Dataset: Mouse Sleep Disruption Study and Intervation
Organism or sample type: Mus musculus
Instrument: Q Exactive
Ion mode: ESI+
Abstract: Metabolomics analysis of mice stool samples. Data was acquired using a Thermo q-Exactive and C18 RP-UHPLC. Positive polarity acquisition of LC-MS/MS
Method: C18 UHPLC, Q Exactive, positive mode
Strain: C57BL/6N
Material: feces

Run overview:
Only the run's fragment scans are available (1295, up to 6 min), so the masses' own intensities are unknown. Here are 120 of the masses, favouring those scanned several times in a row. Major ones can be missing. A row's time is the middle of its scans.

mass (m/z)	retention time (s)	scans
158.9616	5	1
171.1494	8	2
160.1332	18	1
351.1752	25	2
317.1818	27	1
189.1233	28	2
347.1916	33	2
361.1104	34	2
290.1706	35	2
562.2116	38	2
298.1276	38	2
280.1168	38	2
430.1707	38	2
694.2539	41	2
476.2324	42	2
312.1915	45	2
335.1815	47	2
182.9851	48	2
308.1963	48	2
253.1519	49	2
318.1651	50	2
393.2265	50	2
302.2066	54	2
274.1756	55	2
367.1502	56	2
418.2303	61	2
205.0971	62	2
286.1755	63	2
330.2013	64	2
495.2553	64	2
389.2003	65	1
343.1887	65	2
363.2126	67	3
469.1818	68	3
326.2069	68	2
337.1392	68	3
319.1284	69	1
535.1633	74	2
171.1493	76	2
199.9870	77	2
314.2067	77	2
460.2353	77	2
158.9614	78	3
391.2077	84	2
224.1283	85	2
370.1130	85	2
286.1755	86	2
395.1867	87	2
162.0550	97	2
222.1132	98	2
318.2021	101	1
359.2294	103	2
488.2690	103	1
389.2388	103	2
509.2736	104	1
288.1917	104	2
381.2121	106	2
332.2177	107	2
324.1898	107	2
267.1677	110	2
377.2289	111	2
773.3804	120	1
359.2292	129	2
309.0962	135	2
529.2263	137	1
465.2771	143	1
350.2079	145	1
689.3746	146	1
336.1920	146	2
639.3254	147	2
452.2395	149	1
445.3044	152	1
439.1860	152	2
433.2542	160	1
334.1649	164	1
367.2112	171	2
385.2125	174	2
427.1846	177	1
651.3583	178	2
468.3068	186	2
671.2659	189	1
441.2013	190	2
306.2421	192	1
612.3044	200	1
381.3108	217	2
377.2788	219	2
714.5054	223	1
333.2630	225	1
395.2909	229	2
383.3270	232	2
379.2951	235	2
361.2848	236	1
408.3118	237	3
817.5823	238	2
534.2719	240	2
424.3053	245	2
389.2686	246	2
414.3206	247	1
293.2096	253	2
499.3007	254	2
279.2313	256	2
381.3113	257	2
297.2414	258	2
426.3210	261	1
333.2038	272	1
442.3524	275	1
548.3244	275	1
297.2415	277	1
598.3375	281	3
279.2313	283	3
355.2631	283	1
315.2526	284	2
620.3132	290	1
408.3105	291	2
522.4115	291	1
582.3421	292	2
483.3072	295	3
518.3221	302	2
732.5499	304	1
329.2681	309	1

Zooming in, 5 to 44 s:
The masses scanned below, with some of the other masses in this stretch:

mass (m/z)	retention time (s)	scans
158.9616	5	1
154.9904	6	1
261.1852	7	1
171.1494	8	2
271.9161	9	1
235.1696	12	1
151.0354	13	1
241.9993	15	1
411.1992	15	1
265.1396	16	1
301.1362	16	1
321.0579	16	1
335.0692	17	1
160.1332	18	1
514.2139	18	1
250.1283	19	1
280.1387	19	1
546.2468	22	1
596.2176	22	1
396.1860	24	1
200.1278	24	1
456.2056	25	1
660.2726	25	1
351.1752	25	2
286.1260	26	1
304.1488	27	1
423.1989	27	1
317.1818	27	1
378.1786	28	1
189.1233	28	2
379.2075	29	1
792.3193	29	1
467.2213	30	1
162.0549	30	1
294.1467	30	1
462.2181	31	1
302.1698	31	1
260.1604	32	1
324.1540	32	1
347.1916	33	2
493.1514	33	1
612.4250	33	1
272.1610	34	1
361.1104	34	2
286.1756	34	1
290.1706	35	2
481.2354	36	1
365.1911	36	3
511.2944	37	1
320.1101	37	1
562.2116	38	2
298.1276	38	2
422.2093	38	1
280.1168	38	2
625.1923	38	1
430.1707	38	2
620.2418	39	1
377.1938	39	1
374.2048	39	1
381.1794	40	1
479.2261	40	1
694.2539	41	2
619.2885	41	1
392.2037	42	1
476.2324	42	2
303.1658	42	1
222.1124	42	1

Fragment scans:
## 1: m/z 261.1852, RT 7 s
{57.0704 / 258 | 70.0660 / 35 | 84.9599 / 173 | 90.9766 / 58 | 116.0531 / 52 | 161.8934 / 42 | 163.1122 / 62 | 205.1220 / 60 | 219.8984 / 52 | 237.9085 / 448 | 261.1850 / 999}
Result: Ion formula C17H25O2+; adduct and structure open. A better scan would help confirm this.

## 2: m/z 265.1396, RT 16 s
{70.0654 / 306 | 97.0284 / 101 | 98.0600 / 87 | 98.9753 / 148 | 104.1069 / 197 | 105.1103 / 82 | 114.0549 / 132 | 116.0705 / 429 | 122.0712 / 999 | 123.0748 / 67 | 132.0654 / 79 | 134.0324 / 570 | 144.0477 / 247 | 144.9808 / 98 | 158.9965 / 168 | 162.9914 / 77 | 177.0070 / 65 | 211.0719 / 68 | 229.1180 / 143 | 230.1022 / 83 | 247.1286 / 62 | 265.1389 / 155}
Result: Ion formula probably C10H21N2O6+. This ion alone may not settle the call.
Peak formulas, by exact mass: m/z 70.0654 C4H8N+ (C6H13NO6 lost) | m/z 97.0284 C5H5O2+ | m/z 98.0600 C5H8NO+ (C5H13NO5 lost) | m/z 104.1069 C5H14NO+ (C5H7NO5 lost) | m/z 114.0549 C5H8NO2+ (C5H13NO4 lost) | m/z 116.0705 C5H10NO2+ (C5H11NO4 lost) | m/z 132.0654 C5H10NO3+ (C5H11NO3 lost) | m/z 229.1180 C10H17N2O4+ (2 H2O lost) | m/z 230.1022 C10H16NO5+ (H2O + NH3 lost) | m/z 247.1286 C10H19N2O5+ (H2O lost) | m/z 265.1389 C10H21N2O6+ (precursor)

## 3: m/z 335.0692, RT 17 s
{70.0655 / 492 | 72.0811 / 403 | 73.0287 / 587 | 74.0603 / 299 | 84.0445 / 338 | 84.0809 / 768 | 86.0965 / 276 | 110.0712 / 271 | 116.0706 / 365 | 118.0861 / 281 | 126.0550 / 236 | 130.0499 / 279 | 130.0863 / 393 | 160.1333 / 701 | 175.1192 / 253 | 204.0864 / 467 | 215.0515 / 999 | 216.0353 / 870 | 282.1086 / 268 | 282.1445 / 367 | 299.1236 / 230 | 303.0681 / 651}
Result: Fragments with one fitting formula: 130.0863 C6H12NO2+, 130.0499 C5H8NO3+, 118.0861 C5H12NO2+, 116.0706 C5H10NO2+, 110.0712 C5H8N3+, 86.0965 C5H12N+, 84.0809 C5H10N+, 84.0445 C4H6NO+, 74.0603 C3H8NO+, 73.0287 C3H5O2+, 72.0811 C4H10N+, 70.0655 C4H8N+. Commonly read as 110.0712 (histidine immonium), 86.0965 (leucine or isoleucine immonium), 84.0809 (lysine or pipecolate immonium), though other structures fit.

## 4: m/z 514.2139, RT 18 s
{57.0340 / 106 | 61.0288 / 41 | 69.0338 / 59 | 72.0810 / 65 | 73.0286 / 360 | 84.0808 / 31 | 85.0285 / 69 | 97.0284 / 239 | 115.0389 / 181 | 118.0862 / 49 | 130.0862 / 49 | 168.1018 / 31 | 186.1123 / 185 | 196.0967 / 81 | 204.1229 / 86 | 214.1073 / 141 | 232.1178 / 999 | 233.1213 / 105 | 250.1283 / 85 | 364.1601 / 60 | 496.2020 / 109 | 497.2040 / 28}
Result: Losses from the precursor: H2O to 496.2020. Formula candidates: C20H36NO14+, score 0.87. Top candidate: [M+H]+ of C20H35NO14. Assuming C20H36NO14+: peaks explained: 496.2020 C20H34NO13+, 364.1601 C15H26NO9+, 250.1283 C10H20NO6+, 232.1178 C10H18NO5+, 214.1073 C10H16NO4+, 204.1229 C9H18NO4+, 196.0967 C10H14NO3+, 186.1123 C9H16NO3+, 130.0862 C6H12NO2+, 118.0862 C5H12NO2+, 115.0389 C5H7O3+, 97.0284 C5H5O2+, 85.0285 C4H5O2+, 73.0286 C3H5O2+, 72.0810 C4H10N+, 69.0338 C4H5O+, 61.0288 C2H5O2+, 57.0340 C3H5O+.

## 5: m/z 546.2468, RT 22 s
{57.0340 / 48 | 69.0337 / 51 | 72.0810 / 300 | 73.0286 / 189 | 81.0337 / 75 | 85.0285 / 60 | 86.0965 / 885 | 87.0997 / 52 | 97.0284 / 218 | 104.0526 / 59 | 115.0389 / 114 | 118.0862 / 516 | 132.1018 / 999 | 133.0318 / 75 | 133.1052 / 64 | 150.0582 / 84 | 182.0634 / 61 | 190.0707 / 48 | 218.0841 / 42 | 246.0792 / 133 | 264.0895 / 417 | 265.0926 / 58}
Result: Fragments with one fitting formula: 118.0862 C5H12NO2+, 115.0389 C5H7O3+, 86.0965 C5H12N+, 85.0285 C4H5O2+, 81.0337 C5H5O+, 73.0286 C3H5O2+, 72.0810 C4H10N+, 69.0337 C4H5O+. Commonly read as 86.0965 (leucine or isoleucine immonium), though other structures fit.

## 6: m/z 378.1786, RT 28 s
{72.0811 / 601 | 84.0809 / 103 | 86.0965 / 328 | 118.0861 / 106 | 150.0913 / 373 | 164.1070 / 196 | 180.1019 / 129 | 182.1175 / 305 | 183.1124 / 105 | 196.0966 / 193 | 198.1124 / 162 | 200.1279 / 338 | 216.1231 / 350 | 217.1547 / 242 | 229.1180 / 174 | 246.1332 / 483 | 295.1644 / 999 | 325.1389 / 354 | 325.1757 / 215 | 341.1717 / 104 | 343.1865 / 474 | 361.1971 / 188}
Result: Fragments with one fitting formula: 118.0861 C5H12NO2+, 86.0965 C5H12N+, 84.0809 C5H10N+, 72.0811 C4H10N+. Commonly read as 86.0965 (leucine or isoleucine immonium), though other structures fit.

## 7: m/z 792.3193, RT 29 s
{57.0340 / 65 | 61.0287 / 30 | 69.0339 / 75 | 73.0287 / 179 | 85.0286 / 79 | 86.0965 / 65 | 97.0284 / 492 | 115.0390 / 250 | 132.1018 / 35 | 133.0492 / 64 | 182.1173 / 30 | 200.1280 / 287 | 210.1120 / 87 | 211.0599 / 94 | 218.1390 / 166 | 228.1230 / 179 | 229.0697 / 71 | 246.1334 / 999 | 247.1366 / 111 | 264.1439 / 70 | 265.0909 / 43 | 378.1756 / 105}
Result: Fragments with one fitting formula: 115.0390 C5H7O3+, 86.0965 C5H12N+, 85.0286 C4H5O2+, 73.0287 C3H5O2+, 69.0339 C4H5O+, 57.0340 C3H5O+.

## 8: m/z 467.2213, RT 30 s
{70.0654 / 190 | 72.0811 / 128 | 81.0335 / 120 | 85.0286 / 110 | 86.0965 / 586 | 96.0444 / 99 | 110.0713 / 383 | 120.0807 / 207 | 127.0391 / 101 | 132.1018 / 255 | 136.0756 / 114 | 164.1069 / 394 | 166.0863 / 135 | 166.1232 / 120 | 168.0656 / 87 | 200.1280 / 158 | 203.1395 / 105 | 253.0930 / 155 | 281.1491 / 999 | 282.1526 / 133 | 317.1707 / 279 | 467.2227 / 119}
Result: Fragments with one fitting formula: 166.1232 C10H16NO+, 127.0391 C6H7O3+, 86.0965 C5H12N+, 85.0286 C4H5O2+, 72.0811 C4H10N+, 70.0654 C4H8N+. Commonly read as 86.0965 (leucine or isoleucine immonium), 70.0654 (proline immonium), though other structures fit. Formula candidates: C23H35N2O6S+, score 0.25.

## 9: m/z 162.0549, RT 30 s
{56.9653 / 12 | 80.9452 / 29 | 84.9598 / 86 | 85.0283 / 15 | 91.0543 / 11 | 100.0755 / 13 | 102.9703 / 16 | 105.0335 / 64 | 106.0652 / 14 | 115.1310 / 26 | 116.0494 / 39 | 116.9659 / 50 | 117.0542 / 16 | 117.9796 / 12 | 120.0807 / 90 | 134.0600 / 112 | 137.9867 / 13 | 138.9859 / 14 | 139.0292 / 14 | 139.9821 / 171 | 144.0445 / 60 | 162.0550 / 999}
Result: C9H8NO2+; most likely C9H7NO2 as [M+H]+. No structure assigned.

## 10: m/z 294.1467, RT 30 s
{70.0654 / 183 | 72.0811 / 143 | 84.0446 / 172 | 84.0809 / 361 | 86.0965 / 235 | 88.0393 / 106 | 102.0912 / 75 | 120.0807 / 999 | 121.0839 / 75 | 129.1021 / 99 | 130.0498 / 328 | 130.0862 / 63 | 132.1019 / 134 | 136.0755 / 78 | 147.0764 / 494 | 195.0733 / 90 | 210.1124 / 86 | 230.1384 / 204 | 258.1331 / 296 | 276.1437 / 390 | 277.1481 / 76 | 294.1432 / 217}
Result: C14H20N3O4+; most likely C14H19N3O4 as [M+H]+. No structure assigned.
Peak formulas, by exact mass: m/z 70.0654 C4H8N+ | m/z 72.0811 C4H10N+ | m/z 84.0446 C4H6NO+ | m/z 84.0809 C5H10N+ | m/z 86.0965 C5H12N+ | m/z 88.0393 C3H6NO2+ | m/z 102.0912 C5H12NO+ (C9H8N2O3 lost) | m/z 129.1021 C6H13N2O+ (C8H7NO3 lost) | m/z 130.0498 C5H8NO3+ (C9H12N2O lost) | m/z 130.0862 C6H12NO2+ (C8H8N2O2 lost) | m/z 132.1019 C6H14NO2+ (C8H6N2O2 lost) | m/z 136.0755 C8H10NO+ (C6H10N2O3 lost) | m/z 147.0764 C5H11N2O3+ (C9H9NO lost) | m/z 210.1124 C11H16NO3+ (C3H4N2O lost) | m/z 294.1432 C14H20N3O4+ (precursor)

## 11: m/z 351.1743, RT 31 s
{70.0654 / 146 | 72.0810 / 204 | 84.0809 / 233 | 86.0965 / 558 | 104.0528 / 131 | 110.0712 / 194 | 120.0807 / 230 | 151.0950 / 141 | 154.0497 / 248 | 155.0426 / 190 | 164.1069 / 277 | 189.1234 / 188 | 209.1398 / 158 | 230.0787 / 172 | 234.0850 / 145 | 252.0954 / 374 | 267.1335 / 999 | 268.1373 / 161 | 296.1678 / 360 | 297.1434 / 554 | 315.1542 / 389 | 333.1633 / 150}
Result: C14H27N2O8+; most likely C14H26N2O8 as [M+H]+. No structure assigned. A better scan would help confirm this.
Peak formulas, by exact mass: m/z 70.0654 C4H8N+ | m/z 72.0810 C4H10N+ | m/z 84.0809 C5H10N+ | m/z 86.0965 C5H12N+ | m/z 154.0497 C7H8NO3+ | m/z 164.1069 C10H14NO+ | m/z 189.1234 C8H17N2O3+ (C6H10O5 lost) | m/z 209.1398 C12H19NO2+• | m/z 230.0787 C10H14O6+• | m/z 267.1335 C13H19N2O4+ | m/z 297.1434 C14H21N2O5+ (3 H2O lost) | m/z 315.1542 C14H23N2O6+ (2 H2O lost)

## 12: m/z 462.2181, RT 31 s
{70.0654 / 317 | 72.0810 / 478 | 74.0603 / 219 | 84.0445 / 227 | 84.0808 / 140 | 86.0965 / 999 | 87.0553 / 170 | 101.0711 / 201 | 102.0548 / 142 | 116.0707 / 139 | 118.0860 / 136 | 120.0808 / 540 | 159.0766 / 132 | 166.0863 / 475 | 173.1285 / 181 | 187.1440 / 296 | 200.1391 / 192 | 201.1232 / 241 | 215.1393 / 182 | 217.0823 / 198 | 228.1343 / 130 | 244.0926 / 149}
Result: Ion formula probably C18H32N5O9+.
Peak formulas, by exact mass: m/z 70.0654 C4H8N+ | m/z 72.0810 C4H10N+ | m/z 74.0603 C3H8NO+ | m/z 84.0445 C4H6NO+ | m/z 84.0808 C5H10N+ | m/z 86.0965 C5H12N+ | m/z 87.0553 C3H7N2O+ | m/z 101.0711 C4H9N2O+ | m/z 102.0548 C4H8NO2+ | m/z 116.0707 C5H10NO2+ | m/z 118.0860 C5H12NO2+ | m/z 159.0766 C6H11N2O3+ | m/z 166.0863 C9H12NO2+ | m/z 173.1285 C8H17N2O2+ | m/z 187.1440 C9H19N2O2+ | m/z 200.1391 C9H18N3O2+ | m/z 201.1232 C9H17N2O3+ | m/z 215.1393 C10H19N2O3+ | m/z 217.0823 C8H13N2O5+ | m/z 228.1343 C10H18N3O3+ | m/z 244.0926 C9H14N3O5+

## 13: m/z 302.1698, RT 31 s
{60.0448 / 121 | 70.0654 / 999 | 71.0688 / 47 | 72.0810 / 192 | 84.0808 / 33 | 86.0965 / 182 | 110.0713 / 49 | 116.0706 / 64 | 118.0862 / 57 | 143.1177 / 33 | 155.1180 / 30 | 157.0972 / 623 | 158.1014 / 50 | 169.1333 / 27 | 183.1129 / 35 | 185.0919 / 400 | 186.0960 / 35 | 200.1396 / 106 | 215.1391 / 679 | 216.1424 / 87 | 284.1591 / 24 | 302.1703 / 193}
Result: [M+H]+ of C13H23N3O5; probably Ser-Pro-Val, CC(C)C(NC(=O)C1CCCN1C(=O)C(N)CO)C(=O)O or a near isomer. Class: Carboxylic acids and derivatives.
Peak formulas, by exact mass: m/z 60.0448 C2H6NO+ | m/z 70.0654 C4H8N+ | m/z 72.0810 C4H10N+ | m/z 86.0965 C5H12N+ | m/z 110.0713 C5H8N3+ (C8H16O5 lost) | m/z 116.0706 C5H10NO2+ (C8H14N2O3 lost) | m/z 118.0862 C5H12NO2+ (C8H12N2O3 lost) | m/z 157.0972 C7H13N2O2+ (C6H11NO3 lost) | m/z 185.0919 C8H13N2O3+ (C5H11NO2 lost) | m/z 200.1396 C9H18N3O2+ (C4H6O3 lost) | m/z 215.1391 C10H19N2O3+ (C3H5NO2 lost) | m/z 302.1703 C13H24N3O5+ (precursor)

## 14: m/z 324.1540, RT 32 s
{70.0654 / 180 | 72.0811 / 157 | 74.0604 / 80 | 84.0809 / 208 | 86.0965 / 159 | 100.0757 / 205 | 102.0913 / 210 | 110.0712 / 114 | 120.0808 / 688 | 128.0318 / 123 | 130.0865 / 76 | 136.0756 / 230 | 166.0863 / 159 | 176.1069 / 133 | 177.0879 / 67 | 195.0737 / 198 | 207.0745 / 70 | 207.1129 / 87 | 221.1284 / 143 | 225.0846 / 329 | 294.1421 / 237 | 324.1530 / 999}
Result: Ion formula probably C13H23N3NaO5+. This ion alone may not settle the call.
Peak formulas, by exact mass: m/z 70.0654 C4H8N+ | m/z 72.0811 C4H10N+ | m/z 74.0604 C3H8NO+ | m/z 84.0809 C5H10N+ | m/z 86.0965 C5H12N+ | m/z 100.0757 C5H10NO+ | m/z 102.0913 C5H12NO+ | m/z 110.0712 C5H8N3+ | m/z 128.0318 C3H7NNaO3+ (C10H16N2O2 lost) | m/z 130.0865 C6H12NO2+ (C7H11N2NaO3 lost) | m/z 136.0756 C8H10NO+ (C5H13N2NaO4 lost) | m/z 166.0863 C9H12NO2+ (C4H11N2NaO3 lost) | m/z 176.1069 C11H14NO+ | m/z 195.0737 C7H12N2NaO3+ (C6H11NO2 lost) | m/z 207.0745 C8H12N2NaO3+ (C5H11NO2 lost) | m/z 207.1129 C11H15N2O2+ | m/z 221.1284 C12H17N2O2+ | m/z 225.0846 C8H14N2NaO4+ (C5H9NO lost) | m/z 294.1421 C12H21N3NaO4+ (CH2O lost) | m/z 324.1530 C13H23N3NaO5+ (precursor)

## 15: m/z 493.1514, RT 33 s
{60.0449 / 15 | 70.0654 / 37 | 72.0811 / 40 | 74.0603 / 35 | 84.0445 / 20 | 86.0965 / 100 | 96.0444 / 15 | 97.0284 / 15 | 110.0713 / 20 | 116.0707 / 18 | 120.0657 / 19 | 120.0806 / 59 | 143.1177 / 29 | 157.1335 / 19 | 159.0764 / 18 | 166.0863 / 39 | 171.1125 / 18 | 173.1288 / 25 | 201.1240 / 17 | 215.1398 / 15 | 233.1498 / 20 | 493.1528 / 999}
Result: Fragments with one fitting formula: 159.0764 C6H11N2O3+, 116.0707 C5H10NO2+, 86.0965 C5H12N+, 84.0445 C4H6NO+, 74.0603 C3H8NO+, 72.0811 C4H10N+, 70.0654 C4H8N+, 60.0449 C2H6NO+. Commonly read as 86.0965 (leucine or isoleucine immonium), 84.0445 (glutamate or glutamine fragment), 70.0654 (proline immonium), though other structures fit.

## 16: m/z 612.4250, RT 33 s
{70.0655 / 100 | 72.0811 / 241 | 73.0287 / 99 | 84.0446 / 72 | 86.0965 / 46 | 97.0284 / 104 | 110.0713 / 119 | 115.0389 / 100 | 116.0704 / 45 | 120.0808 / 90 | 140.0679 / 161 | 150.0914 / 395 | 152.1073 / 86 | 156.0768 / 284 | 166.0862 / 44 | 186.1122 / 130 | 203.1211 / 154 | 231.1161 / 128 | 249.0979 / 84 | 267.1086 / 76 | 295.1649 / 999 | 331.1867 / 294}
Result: Fragments with one fitting formula: 152.1073 C9H14NO+, 150.0914 C9H12NO+, 115.0389 C5H7O3+, 84.0446 C4H6NO+, 73.0287 C3H5O2+, 72.0811 C4H10N+, 70.0655 C4H8N+.

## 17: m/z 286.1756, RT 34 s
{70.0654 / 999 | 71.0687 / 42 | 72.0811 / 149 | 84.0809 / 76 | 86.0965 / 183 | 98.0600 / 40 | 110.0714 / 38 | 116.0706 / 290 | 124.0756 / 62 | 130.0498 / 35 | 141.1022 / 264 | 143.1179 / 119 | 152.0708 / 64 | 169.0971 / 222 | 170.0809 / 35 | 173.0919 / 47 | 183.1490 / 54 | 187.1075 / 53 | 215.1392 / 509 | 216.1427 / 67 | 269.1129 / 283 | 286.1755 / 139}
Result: Tentatively Ala-Pro-Val, CC(N)C(=O)N1CCCC1C(=O)NC(C(=O)O)C(C)C or a related isomer (C13H23N3O4, [M+H]+).
Peak formulas, by exact mass: m/z 70.0654 C4H8N+ | m/z 72.0811 C4H10N+ | m/z 84.0809 C5H10N+ | m/z 86.0965 C5H12N+ | m/z 98.0600 C5H8NO+ (C8H16N2O3 lost) | m/z 116.0706 C5H10NO2+ (C8H14N2O2 lost) | m/z 124.0756 C7H10NO+ (C6H14N2O3 lost) | m/z 141.1022 C7H13N2O+ (C6H11NO3 lost) | m/z 143.1179 C7H15N2O+ (C6H9NO3 lost) | m/z 152.0708 C8H10NO2+ (C5H14N2O2 lost) | m/z 169.0971 C8H13N2O2+ (C5H11NO2 lost) | m/z 173.0919 C7H13N2O3+ (C6H11NO lost) | m/z 183.1490 C10H19N2O+ (C3H5NO3 lost) | m/z 187.1075 C8H15N2O3+ (C5H9NO lost) | m/z 215.1392 C10H19N2O3+ (C3H5NO lost) | m/z 286.1755 C13H24N3O4+ (precursor)

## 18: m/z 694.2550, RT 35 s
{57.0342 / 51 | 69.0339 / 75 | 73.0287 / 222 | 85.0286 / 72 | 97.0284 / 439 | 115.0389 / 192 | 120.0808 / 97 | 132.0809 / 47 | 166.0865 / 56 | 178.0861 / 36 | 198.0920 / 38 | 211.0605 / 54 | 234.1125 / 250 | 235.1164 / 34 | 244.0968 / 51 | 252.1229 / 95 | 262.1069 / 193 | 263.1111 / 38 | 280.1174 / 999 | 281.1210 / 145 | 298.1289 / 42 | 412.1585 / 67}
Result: Formula candidates: C29H44NO18+, score 0.87. Top candidate: [M+NH4]+ of C29H40O18. Assuming C29H44NO18+: assigned ions: 412.1585 C19H26NO9+, 298.1289 C14H20NO6+, 280.1174 C14H18NO5+, 262.1069 C14H16NO4+, 252.1229 C13H18NO4+, 244.0968 C14H14NO3+, 234.1125 C13H16NO3+, 211.0605 C10H11O5+, 166.0865 C9H12NO2+, 115.0389 C5H7O3+, 97.0284 C5H5O2+, 85.0286 C4H5O2+, 73.0287 C3H5O2+, 69.0339 C4H5O+, 57.0342 C3H5O+.

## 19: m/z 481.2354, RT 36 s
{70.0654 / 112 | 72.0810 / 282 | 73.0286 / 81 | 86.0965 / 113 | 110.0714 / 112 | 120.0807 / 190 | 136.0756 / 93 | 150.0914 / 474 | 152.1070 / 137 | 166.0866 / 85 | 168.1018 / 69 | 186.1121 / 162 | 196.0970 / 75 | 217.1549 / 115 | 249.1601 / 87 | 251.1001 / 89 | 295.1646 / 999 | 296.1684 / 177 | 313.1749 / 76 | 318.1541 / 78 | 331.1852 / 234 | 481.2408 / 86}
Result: Fragments with one fitting formula: 150.0914 C9H12NO+, 86.0965 C5H12N+, 73.0286 C3H5O2+, 72.0810 C4H10N+, 70.0654 C4H8N+.

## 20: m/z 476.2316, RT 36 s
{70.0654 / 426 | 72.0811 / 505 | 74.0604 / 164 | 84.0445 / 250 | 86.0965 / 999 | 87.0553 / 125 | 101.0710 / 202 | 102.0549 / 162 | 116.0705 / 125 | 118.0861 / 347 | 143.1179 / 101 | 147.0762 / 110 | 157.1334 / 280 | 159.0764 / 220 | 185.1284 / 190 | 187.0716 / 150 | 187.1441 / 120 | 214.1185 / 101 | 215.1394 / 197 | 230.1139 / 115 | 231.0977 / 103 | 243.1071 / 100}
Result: Fragments with one fitting formula: 159.0764 C6H11N2O3+, 147.0762 C5H11N2O3+, 118.0861 C5H12NO2+, 116.0705 C5H10NO2+, 102.0549 C4H8NO2+, 101.0710 C4H9N2O+, 87.0553 C3H7N2O+, 86.0965 C5H12N+, 84.0445 C4H6NO+, 74.0604 C3H8NO+, 72.0811 C4H10N+, 70.0654 C4H8N+. Commonly read as 86.0965 (leucine or isoleucine immonium), 84.0445 (glutamate or glutamine fragment), 70.0654 (proline immonium), though other structures fit.

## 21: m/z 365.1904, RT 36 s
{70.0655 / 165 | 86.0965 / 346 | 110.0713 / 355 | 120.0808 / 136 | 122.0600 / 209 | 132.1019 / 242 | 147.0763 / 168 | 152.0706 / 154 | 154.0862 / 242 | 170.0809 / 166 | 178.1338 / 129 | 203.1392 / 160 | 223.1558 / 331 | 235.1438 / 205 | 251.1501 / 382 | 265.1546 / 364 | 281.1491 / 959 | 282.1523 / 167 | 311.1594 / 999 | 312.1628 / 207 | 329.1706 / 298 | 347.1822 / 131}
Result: Ion formula probably C15H29N2O8+.
Peak formulas, by exact mass: m/z 70.0655 C4H8N+ | m/z 86.0965 C5H12N+ | m/z 122.0600 C7H8NO+ | m/z 132.1019 C6H14NO2+ | m/z 147.0763 C5H11N2O3+ | m/z 152.0706 C8H10NO2+ | m/z 154.0862 C8H12NO2+ | m/z 170.0809 C8H12NO3+ (C7H17NO5 lost) | m/z 203.1392 C9H19N2O3+ (C6H10O5 lost) | m/z 223.1558 C13H21NO2+• | m/z 235.1438 C13H19N2O2+ | m/z 251.1501 C11H23O6+ (C4H6N2O2 lost) | m/z 265.1546 C14H21N2O3+ | m/z 281.1491 C14H21N2O4+ | m/z 311.1594 C15H23N2O5+ (3 H2O lost) | m/z 329.1706 C15H25N2O6+ (2 H2O lost) | m/z 347.1822 C15H27N2O7+ (H2O lost)

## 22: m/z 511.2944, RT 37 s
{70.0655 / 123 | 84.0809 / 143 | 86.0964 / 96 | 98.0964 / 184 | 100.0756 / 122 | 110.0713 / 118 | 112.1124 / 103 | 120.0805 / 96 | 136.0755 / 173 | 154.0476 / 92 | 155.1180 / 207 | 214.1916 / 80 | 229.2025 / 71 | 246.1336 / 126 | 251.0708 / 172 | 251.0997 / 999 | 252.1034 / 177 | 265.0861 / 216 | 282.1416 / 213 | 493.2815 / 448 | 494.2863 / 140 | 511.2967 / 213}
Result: Ion formula probably C28H39N4O5+. A better scan would help confirm this.
Peak formulas, by exact mass: m/z 70.0655 C4H8N+ | m/z 84.0809 C5H10N+ | m/z 86.0964 C5H12N+ | m/z 98.0964 C6H12N+ | m/z 100.0756 C5H10NO+ | m/z 110.0713 C5H8N3+ | m/z 112.1124 C7H14N+ | m/z 136.0755 C8H10NO+ | m/z 155.1180 C8H15N2O+ | m/z 214.1916 C11H24N3O+ | m/z 229.2025 C11H25N4O+ | m/z 246.1336 C11H20NO5+ | m/z 251.0708 C16H11O3+ | m/z 265.0861 C17H13O3+ | m/z 493.2815 C28H37N4O4+ (H2O lost) | m/z 511.2967 C28H39N4O5+ (precursor)

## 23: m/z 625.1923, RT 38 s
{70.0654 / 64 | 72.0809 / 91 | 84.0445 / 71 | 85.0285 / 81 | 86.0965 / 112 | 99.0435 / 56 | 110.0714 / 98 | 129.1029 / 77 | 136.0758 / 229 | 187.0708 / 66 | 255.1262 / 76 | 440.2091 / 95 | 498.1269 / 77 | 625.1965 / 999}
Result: Fragments with one fitting formula: 136.0758 C8H10NO+, 129.1029 C6H13N2O+, 86.0965 C5H12N+, 85.0285 C4H5O2+, 84.0445 C4H6NO+, 72.0809 C4H10N+, 70.0654 C4H8N+. Commonly read as 136.0758 (tyrosine immonium), 86.0965 (leucine or isoleucine immonium), 84.0445 (glutamate or glutamine fragment), though other structures fit.

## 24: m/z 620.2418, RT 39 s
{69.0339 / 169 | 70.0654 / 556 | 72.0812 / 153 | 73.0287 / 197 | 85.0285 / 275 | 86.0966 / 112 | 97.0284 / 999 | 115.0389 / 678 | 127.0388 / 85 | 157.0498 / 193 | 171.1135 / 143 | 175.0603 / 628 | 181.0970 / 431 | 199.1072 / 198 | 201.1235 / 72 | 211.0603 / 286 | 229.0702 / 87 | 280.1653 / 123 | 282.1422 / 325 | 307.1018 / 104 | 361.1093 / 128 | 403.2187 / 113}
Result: Fragments with one fitting formula: 115.0389 C5H7O3+, 86.0966 C5H12N+, 85.0285 C4H5O2+, 73.0287 C3H5O2+, 72.0812 C4H10N+, 70.0654 C4H8N+, 69.0339 C4H5O+. Commonly read as 70.0654 (proline immonium), though other structures fit.

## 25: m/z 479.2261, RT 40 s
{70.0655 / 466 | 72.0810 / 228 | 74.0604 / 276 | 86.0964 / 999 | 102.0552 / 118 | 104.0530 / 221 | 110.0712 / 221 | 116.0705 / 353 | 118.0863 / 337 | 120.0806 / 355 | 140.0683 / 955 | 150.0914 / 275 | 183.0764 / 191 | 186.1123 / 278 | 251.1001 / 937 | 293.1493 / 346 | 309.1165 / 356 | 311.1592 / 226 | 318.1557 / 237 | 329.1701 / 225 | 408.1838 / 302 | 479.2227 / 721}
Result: Fragments with one fitting formula: 118.0863 C5H12NO2+, 116.0705 C5H10NO2+, 110.0712 C5H8N3+, 102.0552 C4H8NO2+, 86.0964 C5H12N+, 74.0604 C3H8NO+, 72.0810 C4H10N+, 70.0655 C4H8N+. Commonly read as 110.0712 (histidine immonium), 86.0964 (leucine or isoleucine immonium), 70.0655 (proline immonium), though other structures fit.

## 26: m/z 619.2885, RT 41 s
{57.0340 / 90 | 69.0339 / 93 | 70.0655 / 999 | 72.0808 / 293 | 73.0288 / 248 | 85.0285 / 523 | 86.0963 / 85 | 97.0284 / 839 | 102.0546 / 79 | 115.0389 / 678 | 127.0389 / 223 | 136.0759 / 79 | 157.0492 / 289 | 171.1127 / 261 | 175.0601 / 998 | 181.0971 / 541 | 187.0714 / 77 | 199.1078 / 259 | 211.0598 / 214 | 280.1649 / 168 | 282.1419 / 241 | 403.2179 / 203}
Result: Fragments with one fitting formula: 136.0759 C8H10NO+, 115.0389 C5H7O3+, 102.0546 C4H8NO2+, 86.0963 C5H12N+, 85.0285 C4H5O2+, 73.0288 C3H5O2+, 72.0808 C4H10N+, 70.0655 C4H8N+, 69.0339 C4H5O+, 57.0340 C3H5O+. Commonly read as 70.0655 (proline immonium), though other structures fit.

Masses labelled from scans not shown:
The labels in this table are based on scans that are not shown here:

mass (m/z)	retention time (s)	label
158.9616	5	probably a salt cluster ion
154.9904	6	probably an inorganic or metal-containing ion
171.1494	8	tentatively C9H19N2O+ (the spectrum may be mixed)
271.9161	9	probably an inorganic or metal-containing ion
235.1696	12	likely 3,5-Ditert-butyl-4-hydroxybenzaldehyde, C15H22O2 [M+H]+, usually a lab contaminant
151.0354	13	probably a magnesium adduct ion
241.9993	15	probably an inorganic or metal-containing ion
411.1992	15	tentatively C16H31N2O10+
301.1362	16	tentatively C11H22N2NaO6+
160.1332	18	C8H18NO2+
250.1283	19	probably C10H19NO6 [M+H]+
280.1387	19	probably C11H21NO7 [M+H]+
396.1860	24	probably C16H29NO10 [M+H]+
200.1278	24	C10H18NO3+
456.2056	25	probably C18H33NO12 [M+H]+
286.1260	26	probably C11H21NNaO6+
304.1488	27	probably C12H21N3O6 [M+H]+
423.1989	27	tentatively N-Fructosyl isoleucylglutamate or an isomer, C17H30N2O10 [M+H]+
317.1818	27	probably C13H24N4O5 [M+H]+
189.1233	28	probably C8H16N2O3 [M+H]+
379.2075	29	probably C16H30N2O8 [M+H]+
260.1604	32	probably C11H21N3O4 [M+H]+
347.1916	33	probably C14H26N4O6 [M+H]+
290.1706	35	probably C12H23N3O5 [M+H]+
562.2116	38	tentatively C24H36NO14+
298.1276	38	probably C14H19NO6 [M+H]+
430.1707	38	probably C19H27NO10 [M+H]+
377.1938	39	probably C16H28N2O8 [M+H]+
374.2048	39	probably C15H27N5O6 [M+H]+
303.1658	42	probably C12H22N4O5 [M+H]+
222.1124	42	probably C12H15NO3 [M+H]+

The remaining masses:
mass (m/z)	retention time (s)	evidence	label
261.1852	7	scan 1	probably C17H25O2+
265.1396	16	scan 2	tentatively C10H21N2O6+
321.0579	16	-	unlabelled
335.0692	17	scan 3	unlabelled
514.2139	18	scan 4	unlabelled
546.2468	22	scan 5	unlabelled
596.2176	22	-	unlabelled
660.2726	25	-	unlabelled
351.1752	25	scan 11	probably C14H26N2O8 [M+H]+
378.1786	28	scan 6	unlabelled
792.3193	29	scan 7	unlabelled
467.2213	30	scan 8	unlabelled
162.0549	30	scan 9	probably C9H7NO2 [M+H]+
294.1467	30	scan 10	probably C14H19N3O4 [M+H]+
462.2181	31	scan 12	tentatively C18H32N5O9+
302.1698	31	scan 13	likely Ser-Pro-Val or an isomer, C13H23N3O5 [M+H]+
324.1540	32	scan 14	tentatively C13H23N3NaO5+
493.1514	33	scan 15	unlabelled
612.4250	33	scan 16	unlabelled
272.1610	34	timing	probably [M+H-H2O]+ of the molecule that gives 290.1706 (C12H23N3O5)
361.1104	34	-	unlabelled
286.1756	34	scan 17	tentatively Ala-Pro-Val or an isomer, C13H23N3O4 [M+H]+
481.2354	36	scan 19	unlabelled
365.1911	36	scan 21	tentatively C15H29N2O8+
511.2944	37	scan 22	tentatively C28H39N4O5+
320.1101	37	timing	probably [M+Na]+ of the molecule that gives 298.1276 (C14H19NO6)
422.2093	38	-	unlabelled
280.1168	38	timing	probably [M+H-H2O]+ of the molecule that gives 298.1276 (C14H19NO6)
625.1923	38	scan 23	unlabelled
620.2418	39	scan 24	unlabelled
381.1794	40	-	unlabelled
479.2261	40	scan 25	unlabelled
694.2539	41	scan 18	unlabelled
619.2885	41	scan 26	unlabelled
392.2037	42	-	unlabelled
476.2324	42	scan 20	unlabelled

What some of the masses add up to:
- At 35 s, 2 masses probably come from one molecule, C12H23N3O5: 290.1706 [M+H]+ and 272.1610 [M+H-H2O]+.
- At 38 s, 3 masses probably come from one molecule, C14H19NO6: 298.1276 [M+H]+, 320.1101 [M+Na]+ and 280.1168 [M+H-H2O]+.